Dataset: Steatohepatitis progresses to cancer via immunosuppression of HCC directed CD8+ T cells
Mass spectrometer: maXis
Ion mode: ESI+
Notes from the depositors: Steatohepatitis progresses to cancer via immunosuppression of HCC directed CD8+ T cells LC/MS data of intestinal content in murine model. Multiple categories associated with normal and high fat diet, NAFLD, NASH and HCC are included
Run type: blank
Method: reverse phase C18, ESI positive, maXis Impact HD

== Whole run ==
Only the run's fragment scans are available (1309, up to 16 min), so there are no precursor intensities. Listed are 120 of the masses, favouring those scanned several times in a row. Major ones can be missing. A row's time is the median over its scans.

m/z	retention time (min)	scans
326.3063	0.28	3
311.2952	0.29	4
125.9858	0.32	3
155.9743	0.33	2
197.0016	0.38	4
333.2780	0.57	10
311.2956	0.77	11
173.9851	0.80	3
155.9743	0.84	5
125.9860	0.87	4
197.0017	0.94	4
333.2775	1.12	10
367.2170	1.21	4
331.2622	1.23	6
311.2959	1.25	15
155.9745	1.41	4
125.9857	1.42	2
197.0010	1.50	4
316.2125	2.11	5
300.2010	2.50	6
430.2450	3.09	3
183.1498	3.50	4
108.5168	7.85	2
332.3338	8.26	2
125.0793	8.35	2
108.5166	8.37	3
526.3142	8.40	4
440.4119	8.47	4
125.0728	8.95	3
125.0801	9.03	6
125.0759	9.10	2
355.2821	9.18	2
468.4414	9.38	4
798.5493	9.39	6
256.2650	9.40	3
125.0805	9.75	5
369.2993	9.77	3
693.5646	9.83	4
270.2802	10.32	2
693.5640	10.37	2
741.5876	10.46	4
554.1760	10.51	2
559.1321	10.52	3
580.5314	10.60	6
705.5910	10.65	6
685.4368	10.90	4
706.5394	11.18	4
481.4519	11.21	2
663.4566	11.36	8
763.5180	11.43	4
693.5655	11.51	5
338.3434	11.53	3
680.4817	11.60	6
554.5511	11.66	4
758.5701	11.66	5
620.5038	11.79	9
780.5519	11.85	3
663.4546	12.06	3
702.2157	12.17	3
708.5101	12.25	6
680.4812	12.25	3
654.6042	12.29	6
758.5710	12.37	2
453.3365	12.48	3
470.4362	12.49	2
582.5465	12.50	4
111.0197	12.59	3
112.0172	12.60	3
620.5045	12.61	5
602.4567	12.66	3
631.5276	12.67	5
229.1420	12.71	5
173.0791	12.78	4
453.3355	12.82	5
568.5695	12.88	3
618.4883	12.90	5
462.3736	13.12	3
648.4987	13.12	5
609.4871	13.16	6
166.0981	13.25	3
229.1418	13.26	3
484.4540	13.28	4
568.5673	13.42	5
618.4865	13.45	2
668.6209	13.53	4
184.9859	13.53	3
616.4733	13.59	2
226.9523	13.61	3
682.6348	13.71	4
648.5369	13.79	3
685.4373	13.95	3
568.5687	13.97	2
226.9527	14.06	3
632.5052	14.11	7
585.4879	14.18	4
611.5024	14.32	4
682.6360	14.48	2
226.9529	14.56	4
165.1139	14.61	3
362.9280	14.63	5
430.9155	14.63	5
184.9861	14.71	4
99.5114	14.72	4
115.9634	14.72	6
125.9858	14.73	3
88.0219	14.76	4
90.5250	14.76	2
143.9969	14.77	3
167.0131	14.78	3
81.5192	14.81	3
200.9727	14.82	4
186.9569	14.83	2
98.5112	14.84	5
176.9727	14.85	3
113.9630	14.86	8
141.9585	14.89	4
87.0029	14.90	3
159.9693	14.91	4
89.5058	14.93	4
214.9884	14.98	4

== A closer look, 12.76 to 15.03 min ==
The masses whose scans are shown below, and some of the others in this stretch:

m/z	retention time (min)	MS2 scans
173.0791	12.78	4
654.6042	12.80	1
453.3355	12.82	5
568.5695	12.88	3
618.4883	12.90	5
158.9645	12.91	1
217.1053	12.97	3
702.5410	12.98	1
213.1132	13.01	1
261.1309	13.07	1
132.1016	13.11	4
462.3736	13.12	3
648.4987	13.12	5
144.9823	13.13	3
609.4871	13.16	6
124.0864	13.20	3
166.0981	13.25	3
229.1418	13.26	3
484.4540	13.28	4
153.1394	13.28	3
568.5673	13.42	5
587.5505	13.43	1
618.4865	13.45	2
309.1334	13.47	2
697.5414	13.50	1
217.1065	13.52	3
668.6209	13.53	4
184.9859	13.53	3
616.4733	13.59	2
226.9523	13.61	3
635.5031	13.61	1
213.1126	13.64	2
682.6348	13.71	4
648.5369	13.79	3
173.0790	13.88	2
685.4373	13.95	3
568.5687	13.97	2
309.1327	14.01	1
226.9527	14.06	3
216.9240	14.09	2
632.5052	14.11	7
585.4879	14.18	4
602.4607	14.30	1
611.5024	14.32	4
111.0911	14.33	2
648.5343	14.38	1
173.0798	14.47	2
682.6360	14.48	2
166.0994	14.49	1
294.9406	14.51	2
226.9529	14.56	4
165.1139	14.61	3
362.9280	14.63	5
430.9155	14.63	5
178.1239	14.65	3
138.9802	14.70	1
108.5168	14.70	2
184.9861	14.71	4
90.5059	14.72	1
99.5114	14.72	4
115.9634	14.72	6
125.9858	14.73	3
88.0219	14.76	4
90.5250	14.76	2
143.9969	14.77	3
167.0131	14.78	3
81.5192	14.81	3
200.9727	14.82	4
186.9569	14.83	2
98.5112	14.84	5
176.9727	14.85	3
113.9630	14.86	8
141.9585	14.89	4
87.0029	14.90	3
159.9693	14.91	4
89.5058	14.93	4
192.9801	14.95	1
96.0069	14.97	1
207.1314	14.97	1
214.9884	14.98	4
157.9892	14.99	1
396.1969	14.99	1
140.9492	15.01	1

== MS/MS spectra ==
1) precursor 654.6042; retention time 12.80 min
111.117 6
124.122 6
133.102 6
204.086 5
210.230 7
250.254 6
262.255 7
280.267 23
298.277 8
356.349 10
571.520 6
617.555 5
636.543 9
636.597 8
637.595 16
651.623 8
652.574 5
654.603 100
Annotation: Ion formula probably C40H80NO5+.

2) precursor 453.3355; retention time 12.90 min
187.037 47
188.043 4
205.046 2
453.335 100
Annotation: Ion formula probably C28H46NaO3+.
Assigned peaks:
  187.037 C9H8NaO3+
  453.335 C28H46NaO3+ precursor
Candidates for C28H46O3 [M+Na]+, with the chance of each:
  Cc1c(O)cc2c(c1C=O)OC(C)(CCCC(C)CCCC(C)CCCC(C)C)CC2: 0.11
  Cc1cc(O)c(C=O)c2c1OC(C)(CCCC(C)CCCC(C)CCCC(C)C)CC2: 0.10
  CC(=O)c1c(O)ccc2c1OC(C)(CCCC(C)CCCC(C)CCCC(C)C)CC2: 0.06
  CC(=O)c1cc2c(cc1O)OC(C)(CCCC(C)CCCC(C)CCCC(C)C)CC2: 0.04
  other: 0.69

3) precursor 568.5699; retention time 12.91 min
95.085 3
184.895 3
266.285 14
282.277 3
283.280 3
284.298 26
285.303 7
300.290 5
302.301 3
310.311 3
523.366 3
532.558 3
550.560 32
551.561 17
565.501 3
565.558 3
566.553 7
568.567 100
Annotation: Likely the lipid Cer 36:0;O2 (C36H73NO3, [M+H]+).
Assigned peaks:
  95.085 C7H11+
  266.285 C18H36N+
  282.277 C18H36NO+
  300.290 C18H38NO2+
  310.311 C20H40NO+
  550.560 C36H72NO2+
  568.567 C36H74NO3+ precursor

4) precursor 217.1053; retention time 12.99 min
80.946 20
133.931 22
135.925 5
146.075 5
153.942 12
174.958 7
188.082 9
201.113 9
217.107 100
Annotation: Likely inorganic or metal-containing ion. A better scan would help confirm this.

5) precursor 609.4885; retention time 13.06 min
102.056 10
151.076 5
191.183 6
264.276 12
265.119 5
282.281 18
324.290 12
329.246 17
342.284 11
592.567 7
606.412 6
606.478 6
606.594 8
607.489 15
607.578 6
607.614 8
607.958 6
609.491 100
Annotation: Ion formula probably C40H65O4+. A better scan would help confirm this.

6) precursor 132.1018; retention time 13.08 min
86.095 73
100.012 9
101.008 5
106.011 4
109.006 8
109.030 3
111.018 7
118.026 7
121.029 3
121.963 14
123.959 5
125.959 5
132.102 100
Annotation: Likely formula C6H13NO2 ([M+H]+, ion C6H14NO2+).
Assigned peaks:
  86.095 C5H12N+
  132.102 C6H14NO2+ precursor
Candidates for C6H13NO2 [M+H]+, with the chance of each:
  Isoleucine, CCC(C)C(N)C(=O)O: 0.08
  Leucine, CC(C)CC(N)C(=O)O: 0.06
  3-aminopentan-3-yl formate, CCC(N)(CC)OC=O: 0.03
  other: 0.83

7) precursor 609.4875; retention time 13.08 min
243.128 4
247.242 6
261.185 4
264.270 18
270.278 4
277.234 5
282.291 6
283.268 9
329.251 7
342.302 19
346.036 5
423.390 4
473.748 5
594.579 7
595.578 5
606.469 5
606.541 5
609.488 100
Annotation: Ion formula probably C40H65O4+. A better scan would help confirm this.

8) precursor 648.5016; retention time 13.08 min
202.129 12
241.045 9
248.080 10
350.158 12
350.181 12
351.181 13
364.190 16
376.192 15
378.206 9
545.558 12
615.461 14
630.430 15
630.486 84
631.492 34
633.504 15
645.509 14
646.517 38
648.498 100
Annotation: Precursor loses H2O to 630.486. Formula: undetermined. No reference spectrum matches.

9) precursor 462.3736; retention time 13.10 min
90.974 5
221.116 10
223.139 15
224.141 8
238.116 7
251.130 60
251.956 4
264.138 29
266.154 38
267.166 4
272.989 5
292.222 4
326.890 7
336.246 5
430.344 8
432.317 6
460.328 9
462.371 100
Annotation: Precursor loses CH4O to 430.344. Tentative formulas, best first: C25H53NO4P+ 0.11. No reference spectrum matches.

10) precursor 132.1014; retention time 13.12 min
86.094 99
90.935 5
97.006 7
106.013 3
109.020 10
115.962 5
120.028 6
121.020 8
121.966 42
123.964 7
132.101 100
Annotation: Composition C6H14NO2+; not identified further. A better scan would help confirm this.

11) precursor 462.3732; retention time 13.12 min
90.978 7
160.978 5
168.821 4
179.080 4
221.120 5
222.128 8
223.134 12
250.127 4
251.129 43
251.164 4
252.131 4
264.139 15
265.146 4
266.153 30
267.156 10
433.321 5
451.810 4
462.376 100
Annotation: Tentative formulas, best first: C25H53NO4P+ 0.11. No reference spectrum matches.

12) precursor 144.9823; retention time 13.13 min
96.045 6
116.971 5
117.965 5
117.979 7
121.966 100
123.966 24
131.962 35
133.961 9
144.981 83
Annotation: Likely inorganic or metal-containing ion.

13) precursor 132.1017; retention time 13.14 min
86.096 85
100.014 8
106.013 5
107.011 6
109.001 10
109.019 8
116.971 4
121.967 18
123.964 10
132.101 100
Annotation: Likely formula C6H13NO2 ([M+H]+, ion C6H14NO2+). A better scan would help confirm this.
Assigned peaks:
  86.096 C5H12N+
  132.101 C6H14NO2+ precursor
Candidates for C6H13NO2 [M+H]+, with the chance of each:
  Isoleucine, CCC(C)C(N)C(=O)O: 0.07
  Leucine, CC(C)CC(N)C(=O)O: 0.05
  other: 0.88

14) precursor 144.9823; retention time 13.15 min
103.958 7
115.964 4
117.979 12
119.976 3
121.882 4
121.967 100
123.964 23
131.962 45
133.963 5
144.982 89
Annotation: Likely inorganic or metal-containing ion.

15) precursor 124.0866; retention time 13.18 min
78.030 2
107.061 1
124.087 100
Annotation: Ion formula probably C6H10N3+. A better scan would help confirm this.

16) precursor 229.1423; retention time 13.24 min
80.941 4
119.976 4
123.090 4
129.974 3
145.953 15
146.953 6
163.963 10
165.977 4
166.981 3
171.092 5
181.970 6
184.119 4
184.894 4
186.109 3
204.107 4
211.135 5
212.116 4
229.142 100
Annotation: Precursor loses NH3 to 212.116, CH3NO to 184.119. Formula: undetermined. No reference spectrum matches.

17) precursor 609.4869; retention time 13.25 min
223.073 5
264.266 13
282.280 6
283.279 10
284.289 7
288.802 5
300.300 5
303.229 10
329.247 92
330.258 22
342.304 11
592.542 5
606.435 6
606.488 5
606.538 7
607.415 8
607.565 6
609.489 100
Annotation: Ion formula probably C40H65O4+.
Assigned peaks:
  223.073 C15H11O2+
  303.229 C20H31O2+
  329.247 C22H33O2+
  609.489 C40H65O4+ precursor

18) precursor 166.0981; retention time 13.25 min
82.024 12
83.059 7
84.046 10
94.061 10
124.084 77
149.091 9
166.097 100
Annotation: Composition C8H12N3O+; not identified further. A better scan would help confirm this.

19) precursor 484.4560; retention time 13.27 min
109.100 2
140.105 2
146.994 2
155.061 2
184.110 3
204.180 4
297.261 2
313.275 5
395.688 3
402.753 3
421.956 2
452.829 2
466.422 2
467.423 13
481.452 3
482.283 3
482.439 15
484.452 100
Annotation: Tentative formulas, best first: C33H58NO+ 0.17. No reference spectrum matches.

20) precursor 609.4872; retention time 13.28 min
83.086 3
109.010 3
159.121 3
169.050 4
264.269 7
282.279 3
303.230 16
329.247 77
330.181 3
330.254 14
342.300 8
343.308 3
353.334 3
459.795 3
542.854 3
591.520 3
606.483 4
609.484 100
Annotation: Ion formula probably C40H65O4+.
Assigned peaks:
  169.050 C8H9O4+
  303.230 C20H31O2+
  329.247 C22H33O2+
  609.484 C40H65O4+ precursor

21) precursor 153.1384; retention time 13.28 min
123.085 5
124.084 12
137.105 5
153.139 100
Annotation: Ion formula probably C9H17N2+. A better scan would help confirm this.

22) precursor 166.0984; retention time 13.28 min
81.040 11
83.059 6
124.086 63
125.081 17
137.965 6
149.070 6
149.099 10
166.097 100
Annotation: Likely formula C8H11N3O ([M+H]+, ion C8H12N3O+). A better scan would help confirm this.
Assigned peaks:
  83.059 C4H7N2+
  124.086 C6H10N3+
  149.070 C8H9N2O+
  166.097 C8H12N3O+ precursor

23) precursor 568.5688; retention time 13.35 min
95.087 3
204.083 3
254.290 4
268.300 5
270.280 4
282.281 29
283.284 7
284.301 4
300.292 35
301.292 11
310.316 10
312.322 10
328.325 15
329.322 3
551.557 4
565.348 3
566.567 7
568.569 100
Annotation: Ion formula probably C36H74NO3+. A better scan would help confirm this.
Assigned peaks:
  268.300 C18H38N+
  270.280 C17H36NO+
  282.281 C18H36NO+
  300.292 C18H38NO2+
  568.569 C36H74NO3+ precursor

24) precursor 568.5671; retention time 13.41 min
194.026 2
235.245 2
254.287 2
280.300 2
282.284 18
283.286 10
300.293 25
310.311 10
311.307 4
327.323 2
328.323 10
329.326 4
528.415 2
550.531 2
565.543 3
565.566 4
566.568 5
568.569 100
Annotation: Ion formula probably C36H74NO3+.
Assigned peaks:
  254.287 C17H36N+
  280.300 C19H38N+
  300.293 C18H38NO2+
  310.311 C20H40NO+
  327.323 C21H43O2+
  328.323 C20H42NO2+
  568.569 C36H74NO3+ precursor

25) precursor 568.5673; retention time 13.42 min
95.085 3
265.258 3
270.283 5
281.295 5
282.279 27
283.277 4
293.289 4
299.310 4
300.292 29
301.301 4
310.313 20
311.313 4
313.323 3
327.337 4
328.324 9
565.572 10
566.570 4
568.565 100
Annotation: Ion formula probably C36H74NO3+. A better scan would help confirm this.
Assigned peaks:
  95.085 C7H11+
  282.279 C18H36NO+
  300.292 C18H38NO2+
  310.313 C20H40NO+
  328.324 C20H42NO2+
  568.565 C36H74NO3+ precursor

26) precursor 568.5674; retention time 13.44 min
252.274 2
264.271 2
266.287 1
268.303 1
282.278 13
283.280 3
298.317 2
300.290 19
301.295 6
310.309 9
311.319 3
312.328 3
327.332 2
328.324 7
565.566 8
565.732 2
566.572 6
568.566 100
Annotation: Ion formula probably C36H74NO3+. A better scan would help confirm this.
Assigned peaks:
  264.271 C18H34N+
  266.287 C18H36N+
  282.278 C18H36NO+
  300.290 C18H38NO2+
  310.309 C20H40NO+
  312.328 C20H42NO+
  328.324 C20H42NO2+
  568.566 C36H74NO3+ precursor

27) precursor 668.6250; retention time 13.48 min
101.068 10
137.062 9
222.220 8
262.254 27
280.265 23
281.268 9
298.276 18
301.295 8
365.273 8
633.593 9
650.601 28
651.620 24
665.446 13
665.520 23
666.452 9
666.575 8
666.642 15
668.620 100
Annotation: Ion formula probably C41H82NO5+. A better scan would help confirm this.

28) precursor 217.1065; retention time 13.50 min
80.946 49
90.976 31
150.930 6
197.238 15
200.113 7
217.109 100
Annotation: Likely inorganic or metal-containing ion. A better scan would help confirm this.

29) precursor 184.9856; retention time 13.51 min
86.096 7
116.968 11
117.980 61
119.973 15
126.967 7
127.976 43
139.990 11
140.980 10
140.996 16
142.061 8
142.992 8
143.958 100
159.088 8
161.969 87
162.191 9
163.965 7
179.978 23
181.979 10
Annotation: Likely inorganic or metal-containing ion.

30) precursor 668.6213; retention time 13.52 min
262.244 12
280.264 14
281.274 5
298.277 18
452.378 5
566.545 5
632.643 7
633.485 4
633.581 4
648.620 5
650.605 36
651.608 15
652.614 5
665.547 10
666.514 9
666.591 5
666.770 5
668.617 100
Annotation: A weak lead: Cer 41:1;O4, C41H81NO5, [M+H]+.

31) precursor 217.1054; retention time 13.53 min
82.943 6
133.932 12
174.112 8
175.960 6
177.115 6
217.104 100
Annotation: Likely inorganic or metal-containing ion. A better scan would help confirm this.

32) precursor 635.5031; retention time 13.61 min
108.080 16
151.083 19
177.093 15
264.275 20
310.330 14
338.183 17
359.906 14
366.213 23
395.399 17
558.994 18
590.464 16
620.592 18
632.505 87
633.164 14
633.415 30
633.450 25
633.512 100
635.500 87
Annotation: Ion formula probably C40H68NaO4+. Another ion of the same compound would help confirm this. Much of the strong signal is not assigned to this ion.

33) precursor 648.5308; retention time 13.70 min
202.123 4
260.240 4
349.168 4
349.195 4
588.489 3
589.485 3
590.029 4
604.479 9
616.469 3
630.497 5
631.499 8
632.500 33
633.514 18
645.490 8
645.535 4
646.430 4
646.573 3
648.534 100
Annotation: Precursor loses NH3 to 631.499. Formula: undetermined. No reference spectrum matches.

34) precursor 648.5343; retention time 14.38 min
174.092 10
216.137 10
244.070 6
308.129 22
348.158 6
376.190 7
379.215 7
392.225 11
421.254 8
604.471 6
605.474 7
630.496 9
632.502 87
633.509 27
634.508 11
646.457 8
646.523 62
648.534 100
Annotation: Tentative formulas, best first: C43H70NO3+ 0.29; C36H75NO6P+ 0.23. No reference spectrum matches.

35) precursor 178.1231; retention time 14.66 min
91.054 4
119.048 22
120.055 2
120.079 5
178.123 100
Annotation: Likely formula C11H15NO ([M+H]+, ion C11H16NO+).
Assigned peaks:
  91.054 C7H7+
  119.048 C8H7O+
  120.079 C8H10N+
  178.123 C11H16NO+ precursor

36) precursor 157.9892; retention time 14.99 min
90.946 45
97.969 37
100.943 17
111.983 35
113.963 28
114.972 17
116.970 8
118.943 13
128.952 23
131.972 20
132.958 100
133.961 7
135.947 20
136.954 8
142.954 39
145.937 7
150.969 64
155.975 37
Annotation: Precursor loses CH2O2 to 111.983, C2H4O2 to 97.969. Formula: undetermined. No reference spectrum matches.

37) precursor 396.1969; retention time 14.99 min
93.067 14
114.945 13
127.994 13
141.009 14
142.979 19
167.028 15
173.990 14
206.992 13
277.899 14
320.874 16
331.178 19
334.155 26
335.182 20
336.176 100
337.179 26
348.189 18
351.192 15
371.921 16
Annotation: Precursor loses C2H4O2 to 336.176. Formula: undetermined. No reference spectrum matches.

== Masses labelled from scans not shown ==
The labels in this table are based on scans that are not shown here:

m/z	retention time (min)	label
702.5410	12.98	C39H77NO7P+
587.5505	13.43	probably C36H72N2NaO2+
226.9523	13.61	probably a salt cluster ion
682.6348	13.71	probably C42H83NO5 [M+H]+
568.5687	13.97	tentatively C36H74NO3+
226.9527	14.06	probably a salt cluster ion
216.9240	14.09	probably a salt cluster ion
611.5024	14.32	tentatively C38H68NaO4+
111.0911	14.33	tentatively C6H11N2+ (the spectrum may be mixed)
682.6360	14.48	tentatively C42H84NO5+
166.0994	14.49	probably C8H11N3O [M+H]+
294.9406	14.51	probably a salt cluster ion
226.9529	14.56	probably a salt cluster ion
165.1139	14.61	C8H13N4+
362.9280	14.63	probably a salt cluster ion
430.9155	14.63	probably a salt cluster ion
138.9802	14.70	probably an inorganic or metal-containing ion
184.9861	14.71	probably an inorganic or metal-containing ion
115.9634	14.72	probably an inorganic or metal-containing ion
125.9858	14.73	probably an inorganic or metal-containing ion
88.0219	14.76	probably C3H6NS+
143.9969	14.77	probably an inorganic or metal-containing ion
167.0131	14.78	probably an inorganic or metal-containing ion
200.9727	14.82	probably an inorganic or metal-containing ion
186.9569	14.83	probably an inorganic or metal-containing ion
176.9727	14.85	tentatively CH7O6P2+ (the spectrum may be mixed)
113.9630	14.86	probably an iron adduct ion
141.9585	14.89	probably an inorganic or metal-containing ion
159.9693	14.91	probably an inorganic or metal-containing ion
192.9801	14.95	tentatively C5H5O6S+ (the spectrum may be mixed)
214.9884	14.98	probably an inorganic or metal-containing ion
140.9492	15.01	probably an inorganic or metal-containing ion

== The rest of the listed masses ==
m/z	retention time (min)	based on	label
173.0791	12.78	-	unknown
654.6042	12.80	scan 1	tentatively C40H80NO5+
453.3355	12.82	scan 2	tentatively C28H46NaO3+
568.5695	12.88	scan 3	likely Cer 36:0;O2, C36H73NO3 [M+H]+
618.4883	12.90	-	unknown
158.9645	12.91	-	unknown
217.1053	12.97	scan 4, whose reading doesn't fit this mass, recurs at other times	unknown (perhaps background, or a peak's tail)
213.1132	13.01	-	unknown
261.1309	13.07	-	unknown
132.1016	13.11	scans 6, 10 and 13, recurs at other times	probably C6H13NO2 [M+H]+ (perhaps background, or a peak's tail)
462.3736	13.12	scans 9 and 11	unknown
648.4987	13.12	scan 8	unknown
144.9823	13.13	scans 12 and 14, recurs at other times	probably an inorganic or metal-containing ion (perhaps background, or a peak's tail)
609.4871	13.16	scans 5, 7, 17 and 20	tentatively C40H65O4+
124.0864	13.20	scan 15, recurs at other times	tentatively C6H10N3+ (perhaps background, or a peak's tail)
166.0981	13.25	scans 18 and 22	probably C8H11N3O [M+H]+
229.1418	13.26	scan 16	unknown
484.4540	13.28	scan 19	unknown
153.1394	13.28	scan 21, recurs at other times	tentatively C9H17N2+ (perhaps background, or a peak's tail)
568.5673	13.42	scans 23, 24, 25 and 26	tentatively C36H74NO3+
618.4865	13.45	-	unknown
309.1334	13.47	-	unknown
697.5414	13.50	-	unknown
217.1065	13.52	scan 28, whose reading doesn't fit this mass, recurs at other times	unknown (perhaps background, or a peak's tail)
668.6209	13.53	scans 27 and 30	tentatively Cer 41:1;O4, C41H81NO5 [M+H]+
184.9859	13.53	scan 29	probably an inorganic or metal-containing ion
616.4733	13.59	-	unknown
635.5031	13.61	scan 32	tentatively C40H68NaO4+ (the spectrum may be mixed)
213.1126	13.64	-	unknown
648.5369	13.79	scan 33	unknown
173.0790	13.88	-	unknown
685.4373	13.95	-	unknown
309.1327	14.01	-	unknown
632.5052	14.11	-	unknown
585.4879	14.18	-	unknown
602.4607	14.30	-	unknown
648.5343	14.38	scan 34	unknown
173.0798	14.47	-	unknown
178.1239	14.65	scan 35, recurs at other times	probably C11H15NO [M+H]+ (perhaps background, or a peak's tail)
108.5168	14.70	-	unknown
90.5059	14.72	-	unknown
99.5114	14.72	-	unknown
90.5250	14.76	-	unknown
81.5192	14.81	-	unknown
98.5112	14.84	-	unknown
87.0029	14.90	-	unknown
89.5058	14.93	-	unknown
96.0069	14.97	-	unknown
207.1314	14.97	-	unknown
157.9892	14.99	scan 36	unknown
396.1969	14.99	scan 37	unknown